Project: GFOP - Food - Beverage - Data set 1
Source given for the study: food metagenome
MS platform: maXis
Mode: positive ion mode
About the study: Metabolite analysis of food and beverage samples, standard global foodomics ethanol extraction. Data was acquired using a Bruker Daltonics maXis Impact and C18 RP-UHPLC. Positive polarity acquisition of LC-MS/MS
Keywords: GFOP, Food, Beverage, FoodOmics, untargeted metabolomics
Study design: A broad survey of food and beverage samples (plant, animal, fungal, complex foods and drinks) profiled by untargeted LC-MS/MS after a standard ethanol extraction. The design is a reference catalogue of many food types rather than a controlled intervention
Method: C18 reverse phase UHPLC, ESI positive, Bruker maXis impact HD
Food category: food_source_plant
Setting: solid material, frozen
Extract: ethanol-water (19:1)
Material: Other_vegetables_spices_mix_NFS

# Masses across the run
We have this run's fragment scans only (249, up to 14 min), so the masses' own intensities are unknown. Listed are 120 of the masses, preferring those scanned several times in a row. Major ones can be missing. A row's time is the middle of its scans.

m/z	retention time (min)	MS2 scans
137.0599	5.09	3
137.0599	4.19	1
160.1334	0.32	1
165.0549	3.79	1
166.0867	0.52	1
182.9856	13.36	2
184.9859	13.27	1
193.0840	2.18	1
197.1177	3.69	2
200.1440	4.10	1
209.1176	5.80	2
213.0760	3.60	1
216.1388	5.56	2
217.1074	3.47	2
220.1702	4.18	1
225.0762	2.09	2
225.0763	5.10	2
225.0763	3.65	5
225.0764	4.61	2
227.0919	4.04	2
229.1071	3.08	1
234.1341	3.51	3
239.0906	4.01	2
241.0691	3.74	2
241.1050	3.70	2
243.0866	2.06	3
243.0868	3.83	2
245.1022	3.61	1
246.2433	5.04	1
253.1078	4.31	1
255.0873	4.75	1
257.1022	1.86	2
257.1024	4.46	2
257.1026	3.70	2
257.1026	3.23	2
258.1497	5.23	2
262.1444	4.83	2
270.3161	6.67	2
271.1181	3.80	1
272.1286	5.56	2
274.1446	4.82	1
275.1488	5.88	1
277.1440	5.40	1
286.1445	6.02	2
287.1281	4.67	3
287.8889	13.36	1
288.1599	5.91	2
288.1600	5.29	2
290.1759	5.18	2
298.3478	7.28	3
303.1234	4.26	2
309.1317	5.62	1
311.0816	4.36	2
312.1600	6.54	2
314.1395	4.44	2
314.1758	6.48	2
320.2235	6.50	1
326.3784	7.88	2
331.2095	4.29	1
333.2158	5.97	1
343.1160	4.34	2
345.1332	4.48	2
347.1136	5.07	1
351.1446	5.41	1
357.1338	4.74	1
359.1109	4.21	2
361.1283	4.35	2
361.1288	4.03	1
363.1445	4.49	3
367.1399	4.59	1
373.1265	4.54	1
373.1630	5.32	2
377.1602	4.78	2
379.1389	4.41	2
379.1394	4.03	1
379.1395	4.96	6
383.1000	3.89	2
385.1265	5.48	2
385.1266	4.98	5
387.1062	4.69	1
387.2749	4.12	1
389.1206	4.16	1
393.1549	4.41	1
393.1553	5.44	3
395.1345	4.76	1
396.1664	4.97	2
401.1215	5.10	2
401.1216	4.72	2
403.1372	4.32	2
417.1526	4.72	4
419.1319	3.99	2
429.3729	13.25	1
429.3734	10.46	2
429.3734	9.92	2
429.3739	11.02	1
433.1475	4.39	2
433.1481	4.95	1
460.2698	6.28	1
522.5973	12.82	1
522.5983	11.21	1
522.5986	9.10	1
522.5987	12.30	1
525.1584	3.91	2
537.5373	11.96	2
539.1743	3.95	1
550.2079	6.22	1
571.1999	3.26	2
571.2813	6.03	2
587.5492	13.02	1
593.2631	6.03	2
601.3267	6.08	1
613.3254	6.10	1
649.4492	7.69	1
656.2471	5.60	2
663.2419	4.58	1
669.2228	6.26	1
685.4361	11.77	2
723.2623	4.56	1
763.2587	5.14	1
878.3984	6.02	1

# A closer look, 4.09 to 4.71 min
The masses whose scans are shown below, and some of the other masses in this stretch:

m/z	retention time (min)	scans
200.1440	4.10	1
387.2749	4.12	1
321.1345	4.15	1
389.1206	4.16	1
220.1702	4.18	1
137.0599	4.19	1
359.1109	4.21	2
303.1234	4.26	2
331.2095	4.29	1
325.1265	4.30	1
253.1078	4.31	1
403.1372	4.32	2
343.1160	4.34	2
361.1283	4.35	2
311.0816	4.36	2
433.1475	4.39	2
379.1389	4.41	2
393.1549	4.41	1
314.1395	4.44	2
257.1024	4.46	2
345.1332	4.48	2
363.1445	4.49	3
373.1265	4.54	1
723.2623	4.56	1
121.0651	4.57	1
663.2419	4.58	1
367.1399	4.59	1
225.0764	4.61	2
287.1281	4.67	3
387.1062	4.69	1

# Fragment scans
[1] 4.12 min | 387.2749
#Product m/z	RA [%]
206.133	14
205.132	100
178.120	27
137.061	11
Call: Ion formula probably C20H36N4NaO2+.
Peak formulas, by exact mass: 205.132 C10H18N2NaO+; 178.120 C9H17NNaO+

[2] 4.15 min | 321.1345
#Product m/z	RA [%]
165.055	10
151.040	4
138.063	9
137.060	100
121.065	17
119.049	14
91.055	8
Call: Ion formula probably C17H21O6+.
Peak formulas, by exact mass: 165.055 C9H9O3+; 151.040 C8H7O3+; 121.065 C8H9O+; 119.049 C8H7O+; 91.055 C7H7+

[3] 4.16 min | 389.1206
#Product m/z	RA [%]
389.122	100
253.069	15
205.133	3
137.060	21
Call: Ion formula probably C18H22NaO8+. This ion alone may not settle the call.
Peak formulas, by exact mass: 389.122 C18H22NaO8+ precursor; 253.069 C10H14NaO6+

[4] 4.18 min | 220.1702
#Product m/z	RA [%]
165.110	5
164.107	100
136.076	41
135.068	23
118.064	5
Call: Tentatively 6-Ethoxy-2,3,4-trimethyl-1,2,3,4-tetrahydroquinoline, CCOc1ccc2c(c1)C(C)CC(C)(C)N2 (C14H21NO, [M+H]+). Likely class: Quinolines and derivatives.
Peak formulas, by exact mass: 164.107 C10H14NO+ (loss of C4H8); 136.076 C8H10NO+ (loss of C6H12); 135.068 C8H9NO+•
Possible structures for C14H21NO [M+H]+ (probability): 6-Ethoxy-2,3,4-trimethyl-1,2,3,4-tetrahydroquinoline, CCOc1ccc2c(c1)C(C)CC(C)(C)N2: 57%; 8-ethoxy-2,2,4-trimethyl-3,4-dihydro-1H-quinoline, CCOc1cccc2c1NC(C)(C)CC2C: 22%; 7-ethoxy-2,2,4-trimethyl-3,4-dihydro-1H-quinoline, CCOc1ccc2c(c1)NC(C)(C)CC2C: 5%; 7-ethoxy-1,1,3-trimethyl-2,3-dihydroinden-4-amine, CCOc1ccc(N)c2c1C(C)(C)CC2C: 4%; other: 12%

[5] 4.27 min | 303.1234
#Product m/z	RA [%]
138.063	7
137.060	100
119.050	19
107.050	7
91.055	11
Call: Ion C17H19O5+, likely [M+H]+ of C17H18O5; structure open.
Peak formulas, by exact mass: 119.050 C8H7O+; 107.050 C7H7O+; 91.055 C7H7+

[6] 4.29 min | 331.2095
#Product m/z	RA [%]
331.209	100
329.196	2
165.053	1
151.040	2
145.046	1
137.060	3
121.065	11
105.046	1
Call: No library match. Formula: undetermined. Low-mass fragments fit 121.065 C8H9O+.

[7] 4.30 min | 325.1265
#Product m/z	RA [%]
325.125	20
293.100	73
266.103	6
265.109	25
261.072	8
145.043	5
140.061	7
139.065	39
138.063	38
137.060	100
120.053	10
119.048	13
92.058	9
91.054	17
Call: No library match. Formula: undetermined. Neutral losses: CH4O to 293.100. Low-mass fragments fit 91.054 C7H7+.

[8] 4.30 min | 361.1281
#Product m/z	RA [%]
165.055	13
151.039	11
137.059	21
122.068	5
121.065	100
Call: Ion formula probably C19H21O7+.
Peak formulas, by exact mass: 165.055 C9H9O3+; 151.039 C8H7O3+; 121.065 C8H9O+
Possible structures (probability): CC=C1C(=O)OC=C(C(=O)OC)C1CC(=O)OCCc1ccc(O)cc1 as [M+H]+ (in silico): 9%; COC(=O)C1=COC2COC(O)C2C1CC(=O)OCCc1ccc(O)cc1 as [M+H-H2O]+: 7%; other: 84%

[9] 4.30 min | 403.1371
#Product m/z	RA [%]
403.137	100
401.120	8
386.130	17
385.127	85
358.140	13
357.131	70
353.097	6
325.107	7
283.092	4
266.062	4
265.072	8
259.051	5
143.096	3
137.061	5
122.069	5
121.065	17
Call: Ion C19H24NaO8+, likely [M+Na]+ of C19H24O8; structure open.
Peak formulas, by exact mass: 403.137 C19H24NaO8+ precursor; 385.127 C19H22NaO7+ (loss of H2O); 358.140 C18H23NaO6+•; 357.131 C18H22NaO6+ (loss of CH2O2); 325.107 C19H17O5+; 265.072 C13H13O6+; 121.065 C8H9O+

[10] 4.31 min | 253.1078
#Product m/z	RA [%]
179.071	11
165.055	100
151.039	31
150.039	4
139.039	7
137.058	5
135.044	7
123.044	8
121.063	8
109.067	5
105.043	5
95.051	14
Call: The ion is C13H17O5+.
Peak formulas, by exact mass: 179.071 C10H11O3+ (loss of C3H6O2); 165.055 C9H9O3+ (loss of C4H8O2); 151.039 C8H7O3+; 139.039 C7H7O3+; 135.044 C8H7O2+; 123.044 C7H7O2+
Possible structures for C13H18O6 [M+H-H2O]+ (probability): CC=C1C(OC)OC=C(C(=O)OC)C1CC(=O)OC: 10%; other: 90%

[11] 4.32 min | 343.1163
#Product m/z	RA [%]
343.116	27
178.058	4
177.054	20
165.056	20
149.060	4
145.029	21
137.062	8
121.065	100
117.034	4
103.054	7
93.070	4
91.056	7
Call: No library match. Formula: undetermined. Low-mass fragments fit 121.065 C8H9O+, 103.054 C8H7+.

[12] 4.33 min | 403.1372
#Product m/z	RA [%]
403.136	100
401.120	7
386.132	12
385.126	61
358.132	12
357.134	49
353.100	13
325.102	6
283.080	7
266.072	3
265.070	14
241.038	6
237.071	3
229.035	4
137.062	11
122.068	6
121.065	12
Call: Ion C19H24NaO8+, likely [M+Na]+ of C19H24O8; structure open.
Peak formulas, by exact mass: 403.136 C19H24NaO8+ precursor; 385.126 C19H22NaO7+ (loss of H2O); 283.080 C11H16NaO7+; 265.070 C13H13O6+; 229.035 C9H9O7+; 121.065 C8H9O+

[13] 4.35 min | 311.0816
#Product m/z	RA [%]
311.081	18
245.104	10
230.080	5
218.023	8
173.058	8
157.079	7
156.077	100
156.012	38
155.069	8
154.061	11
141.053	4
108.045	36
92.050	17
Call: Likely Sulfadimethoxine, COc1cc(NS(=O)(=O)c2ccc(N)cc2)nc(OC)n1 (C12H14N4O4S, [M+H]+). Likely class: Benzene and substituted derivatives.
Peak formulas, by exact mass: 311.081 C12H15N4O4S+ precursor; 245.104 C12H13N4O2+ (loss of H2O2S); 218.023 C6H8N3O4S+ from *S(=O)(=O)Nc1cc(OC)nc(OC)n1; 156.077 C6H10N3O2+ from *Nc1cc(OC)nc(OC)n1; 156.012 C6H6NO2S+ from *S(=O)(=O)c1ccc(N)cc1; 154.061 C6H8N3O2+ from *Nc1cc(OC)nc(OC)n1; 108.045 C6H6NO+; 92.050 C6H6N+ from *c1ccc(N)cc1
Possible structures for C12H14N4O4S [M+H]+ (probability): Sulfadimethoxine, COc1cc(NS(=O)(=O)c2ccc(N)cc2)nc(OC)n1: 79%; sulphamoprine, COc1cc(OC)nc(NS(=O)(=O)c2ccc(N)cc2)n1: 9%; Sulfadoxine, COc1ncnc(NS(=O)(=O)c2ccc(N)cc2)c1OC: 5%; other: 7%

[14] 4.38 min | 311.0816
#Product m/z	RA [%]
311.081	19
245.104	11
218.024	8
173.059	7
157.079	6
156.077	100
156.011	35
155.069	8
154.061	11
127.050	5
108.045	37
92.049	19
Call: Likely Sulfadimethoxine, COc1cc(NS(=O)(=O)c2ccc(N)cc2)nc(OC)n1 (C12H14N4O4S, [M+H]+). Likely class: Benzene and substituted derivatives.
Peak formulas, by exact mass: 311.081 C12H15N4O4S+ precursor; 245.104 C12H13N4O2+ (loss of H2O2S); 218.024 C6H8N3O4S+ from *S(=O)(=O)Nc1cc(OC)nc(OC)n1; 156.077 C6H10N3O2+ from *Nc1cc(OC)nc(OC)n1; 156.011 C6H6NO2S+ from *S(=O)(=O)c1ccc(N)cc1; 154.061 C6H8N3O2+ from *Nc1cc(OC)nc(OC)n1; 127.050 C5H7N2O2+; 108.045 C6H6NO+; 92.049 C6H6N+ from *c1ccc(N)cc1
Possible structures for C12H14N4O4S [M+H]+ (probability): Sulfadimethoxine, COc1cc(NS(=O)(=O)c2ccc(N)cc2)nc(OC)n1: 79%; sulphamoprine, COc1cc(OC)nc(NS(=O)(=O)c2ccc(N)cc2)n1: 9%; Sulfadoxine, COc1ncnc(NS(=O)(=O)c2ccc(N)cc2)c1OC: 5%; other: 7%

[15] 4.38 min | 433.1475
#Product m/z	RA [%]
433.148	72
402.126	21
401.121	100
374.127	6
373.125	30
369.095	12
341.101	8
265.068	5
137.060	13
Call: Tentatively COC(=O)C1=COC(C)C(C(O)OC)C1CC(=O)OCCc1ccc(O)c(O)c1 (C20H26O9, [M+Na]+). Likely class: Phenols.
Peak formulas, by exact mass: 433.148 C20H26NaO9+ precursor; 401.121 C19H22NaO8+ (loss of CH4O); 373.125 C18H22NaO7+ (loss of C2H4O2); 341.101 C17H18NaO6+ (loss of C3H8O3); 265.068 C11H14NaO6+
Possible structures for C20H26O9 [M+Na]+ (probability): COC(=O)C1=COC(C)C(C(O)OC)C1CC(=O)OCCc1ccc(O)c(O)c1: 62%; COC(=O)C1C(OC)OC(OC)C2C(C)(O)C(OC(=O)c3ccccc3)CC12O: 7%; other: 31%

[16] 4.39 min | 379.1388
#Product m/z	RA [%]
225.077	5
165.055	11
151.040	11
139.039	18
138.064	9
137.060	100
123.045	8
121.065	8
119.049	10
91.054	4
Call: Ion C19H23O8+, likely [M+H]+ of C19H22O8; structure open. Likely class: Phenols.
Peak formulas, by exact mass: 165.055 C9H9O3+; 151.040 C8H7O3+; 139.039 C7H7O3+; 123.045 C7H7O2+; 121.065 C8H9O+; 119.049 C8H7O+; 91.054 C7H7+

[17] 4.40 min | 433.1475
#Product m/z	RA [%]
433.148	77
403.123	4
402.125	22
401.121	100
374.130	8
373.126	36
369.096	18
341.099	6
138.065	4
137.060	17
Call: Tentatively COC(=O)C1=COC(C)C(C(O)OC)C1CC(=O)OCCc1ccc(O)c(O)c1 (C20H26O9, [M+Na]+). Likely class: Phenols.
Peak formulas, by exact mass: 433.148 C20H26NaO9+ precursor; 401.121 C19H22NaO8+ (loss of CH4O); 373.126 C18H22NaO7+ (loss of C2H4O2)
Possible structures for C20H26O9 [M+Na]+ (probability): COC(=O)C1=COC(C)C(C(O)OC)C1CC(=O)OCCc1ccc(O)c(O)c1: 62%; COC(=O)C1C(OC)OC(OC)C2C(C)(O)C(OC(=O)c3ccccc3)CC12O: 7%; other: 31%

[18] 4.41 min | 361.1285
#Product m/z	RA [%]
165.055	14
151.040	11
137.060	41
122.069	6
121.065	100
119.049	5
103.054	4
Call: Ion formula probably C19H21O7+.
Peak formulas, by exact mass: 165.055 C9H9O3+; 151.040 C8H7O3+; 121.065 C8H9O+; 119.049 C8H7O+; 103.054 C8H7+
Possible structures (probability): CC=C1C(=O)OC=C(C(=O)OC)C1CC(=O)OCCc1ccc(O)cc1 as [M+H]+ (in silico): 9%; COC(=O)C1=COC2COC(O)C2C1CC(=O)OCCc1ccc(O)cc1 as [M+H-H2O]+: 7%; other: 84%

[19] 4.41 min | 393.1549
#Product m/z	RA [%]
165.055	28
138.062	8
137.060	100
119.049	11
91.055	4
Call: Ion C20H25O8+, likely [M+H]+ of C20H24O8; structure open.
Peak formulas, by exact mass: 165.055 C9H9O3+; 119.049 C8H7O+; 91.055 C7H7+

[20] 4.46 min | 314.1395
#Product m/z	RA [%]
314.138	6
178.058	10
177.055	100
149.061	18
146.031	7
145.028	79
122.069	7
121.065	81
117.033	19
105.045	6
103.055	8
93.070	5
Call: Level 2: feruloyltyramine | C18H19NO4 | [M+H]+ | COc1cc(C=CC(=O)NCCc2ccc(O)cc2)ccc1O. Class: Benzenoids / Phenols.
Peak formulas, by exact mass: 314.138 C18H20NO4+ precursor; 177.055 C10H9O3+ feruloyl acylium; 145.028 C9H5O2+; 121.065 C8H9O+ from *CCc1ccc(O)cc1; 117.033 C8H5O+; 103.055 C8H7+; 93.070 C7H9+

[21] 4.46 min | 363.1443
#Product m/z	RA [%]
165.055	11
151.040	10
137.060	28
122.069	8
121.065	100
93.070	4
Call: [M+H]+ of C19H22O7; a weak lead is COC(=O)C1=COC(C)C(C=O)C1CC(=O)OCCc1ccc(O)cc1 or something close to it.
Peak formulas, by exact mass: 165.055 C9H9O3+; 151.040 C8H7O3+; 121.065 C8H9O+; 93.070 C7H9+

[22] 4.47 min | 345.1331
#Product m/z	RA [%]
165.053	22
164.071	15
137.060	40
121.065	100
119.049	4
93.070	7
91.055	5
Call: Elutes with scan 21, and the two masses fit one molecule, C19H22O7, as [M+H]+ there and [M+H-H2O]+ here. So this ion is probably C19H21O6+.
Peak formulas, by exact mass: 121.065 C8H9O+; 119.049 C8H7O+; 93.070 C7H9+

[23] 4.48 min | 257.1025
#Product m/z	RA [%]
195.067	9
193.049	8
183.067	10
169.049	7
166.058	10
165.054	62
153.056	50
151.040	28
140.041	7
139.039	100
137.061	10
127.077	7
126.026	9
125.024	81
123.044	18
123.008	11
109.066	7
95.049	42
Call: Ion C12H17O6+, likely [M+H]+ of C12H16O6; structure open.
Peak formulas, by exact mass: 193.049 C10H9O4+; 169.049 C8H9O4+ (loss of C4H8O2); 165.054 C9H9O3+ (loss of C3H8O3); 153.056 C8H9O3+; 151.040 C8H7O3+; 139.039 C7H7O3+; 125.024 C6H5O3+; 123.044 C7H7O2+; 95.049 C6H7O+
Possible structures for C12H16O6 [M+H]+ (probability): COC(=O)CC1C(C(=O)OC)=COC(C)C1C=O: 17%; other: 83%

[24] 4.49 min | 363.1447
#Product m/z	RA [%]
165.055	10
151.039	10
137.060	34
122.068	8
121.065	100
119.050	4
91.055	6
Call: The ion is C19H23O7+.
Peak formulas, by exact mass: 165.055 C9H9O3+; 151.039 C8H7O3+; 121.065 C8H9O+; 119.050 C8H7O+; 91.055 C7H7+

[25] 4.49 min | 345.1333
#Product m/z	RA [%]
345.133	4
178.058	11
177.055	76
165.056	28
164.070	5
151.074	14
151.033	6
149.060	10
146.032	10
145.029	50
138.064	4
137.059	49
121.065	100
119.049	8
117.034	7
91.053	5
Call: Appears at about the same time as scan 21, and together they fit one molecule, C19H22O7, as [M+H]+ there and [M+H-H2O]+ here. That would make the ion C19H21O6+.
Peak formulas, by exact mass: 345.133 C19H21O6+ precursor; 177.055 C10H9O3+; 165.056 C9H9O3+; 149.060 C9H9O2+; 145.029 C9H5O2+; 121.065 C8H9O+; 119.049 C8H7O+; 117.034 C8H5O+

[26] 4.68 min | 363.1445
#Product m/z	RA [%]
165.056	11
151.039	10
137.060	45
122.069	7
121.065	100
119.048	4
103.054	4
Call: [M+H]+ of C19H22O7; a weak lead is COC(=O)C1=COC(C)C(C=O)C1CC(=O)OCCc1ccc(O)cc1 or something close to it.
Peak formulas, by exact mass: 165.056 C9H9O3+; 151.039 C8H7O3+; 121.065 C8H9O+; 119.048 C8H7O+; 103.054 C8H7+

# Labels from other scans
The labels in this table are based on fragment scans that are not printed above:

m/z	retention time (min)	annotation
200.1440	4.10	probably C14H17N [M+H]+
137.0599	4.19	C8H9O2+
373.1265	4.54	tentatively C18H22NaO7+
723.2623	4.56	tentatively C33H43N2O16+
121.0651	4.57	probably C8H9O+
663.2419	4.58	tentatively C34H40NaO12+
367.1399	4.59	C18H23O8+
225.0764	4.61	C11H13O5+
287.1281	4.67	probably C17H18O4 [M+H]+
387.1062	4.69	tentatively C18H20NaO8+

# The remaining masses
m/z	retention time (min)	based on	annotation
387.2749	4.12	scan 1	tentatively C20H36N4NaO2+
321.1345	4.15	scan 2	tentatively C17H21O6+
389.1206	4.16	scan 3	tentatively C18H22NaO8+
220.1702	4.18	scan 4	tentatively 6-Ethoxy-2,3,4-trimethyl-1,2,3,4-tetrahydroquinoline, C14H21NO [M+H]+, usually a lab contaminant
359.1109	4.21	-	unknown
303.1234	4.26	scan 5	probably C17H18O5 [M+H]+
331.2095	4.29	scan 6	unknown
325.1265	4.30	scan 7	unknown
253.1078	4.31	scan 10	C13H17O5+
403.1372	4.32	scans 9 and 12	probably C19H24O8 [M+Na]+
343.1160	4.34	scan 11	unknown
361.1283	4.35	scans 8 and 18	tentatively C19H21O7+
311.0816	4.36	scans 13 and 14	likely Sulfadimethoxine, C12H14N4O4S [M+H]+, often an added standard
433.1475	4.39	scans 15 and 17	tentatively COC(=O)C1=COC(C)C(C(O)OC)C1CC(=O)OCCc1ccc(O)c(O)c1, C20H26O9 [M+Na]+
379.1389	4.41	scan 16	probably C19H22O8 [M+H]+
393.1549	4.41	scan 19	probably C20H24O8 [M+H]+
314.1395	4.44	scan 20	putatively feruloyltyramine, C18H19NO4 [M+H]+
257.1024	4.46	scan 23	probably C12H16O6 [M+H]+
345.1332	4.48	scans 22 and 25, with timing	probably [M+H-H2O]+ of the molecule that gives 363.1445 (tentatively COC(=O)C1=COC(C)C(C=O)C1CC(=O)OCCc1ccc(O)cc1 or an isomer)
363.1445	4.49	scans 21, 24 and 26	tentatively COC(=O)C1=COC(C)C(C=O)C1CC(=O)OCCc1ccc(O)cc1 or an isomer, C19H22O7 [M+H]+

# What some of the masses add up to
- At 4.49 min, 2 masses probably come from one molecule, tentatively COC(=O)C1=COC(C)C(C=O)C1CC(=O)OCCc1ccc(O)cc1 or an isomer (C19H22O7): 363.1445 [M+H]+ and 345.1332 [M+H-H2O]+.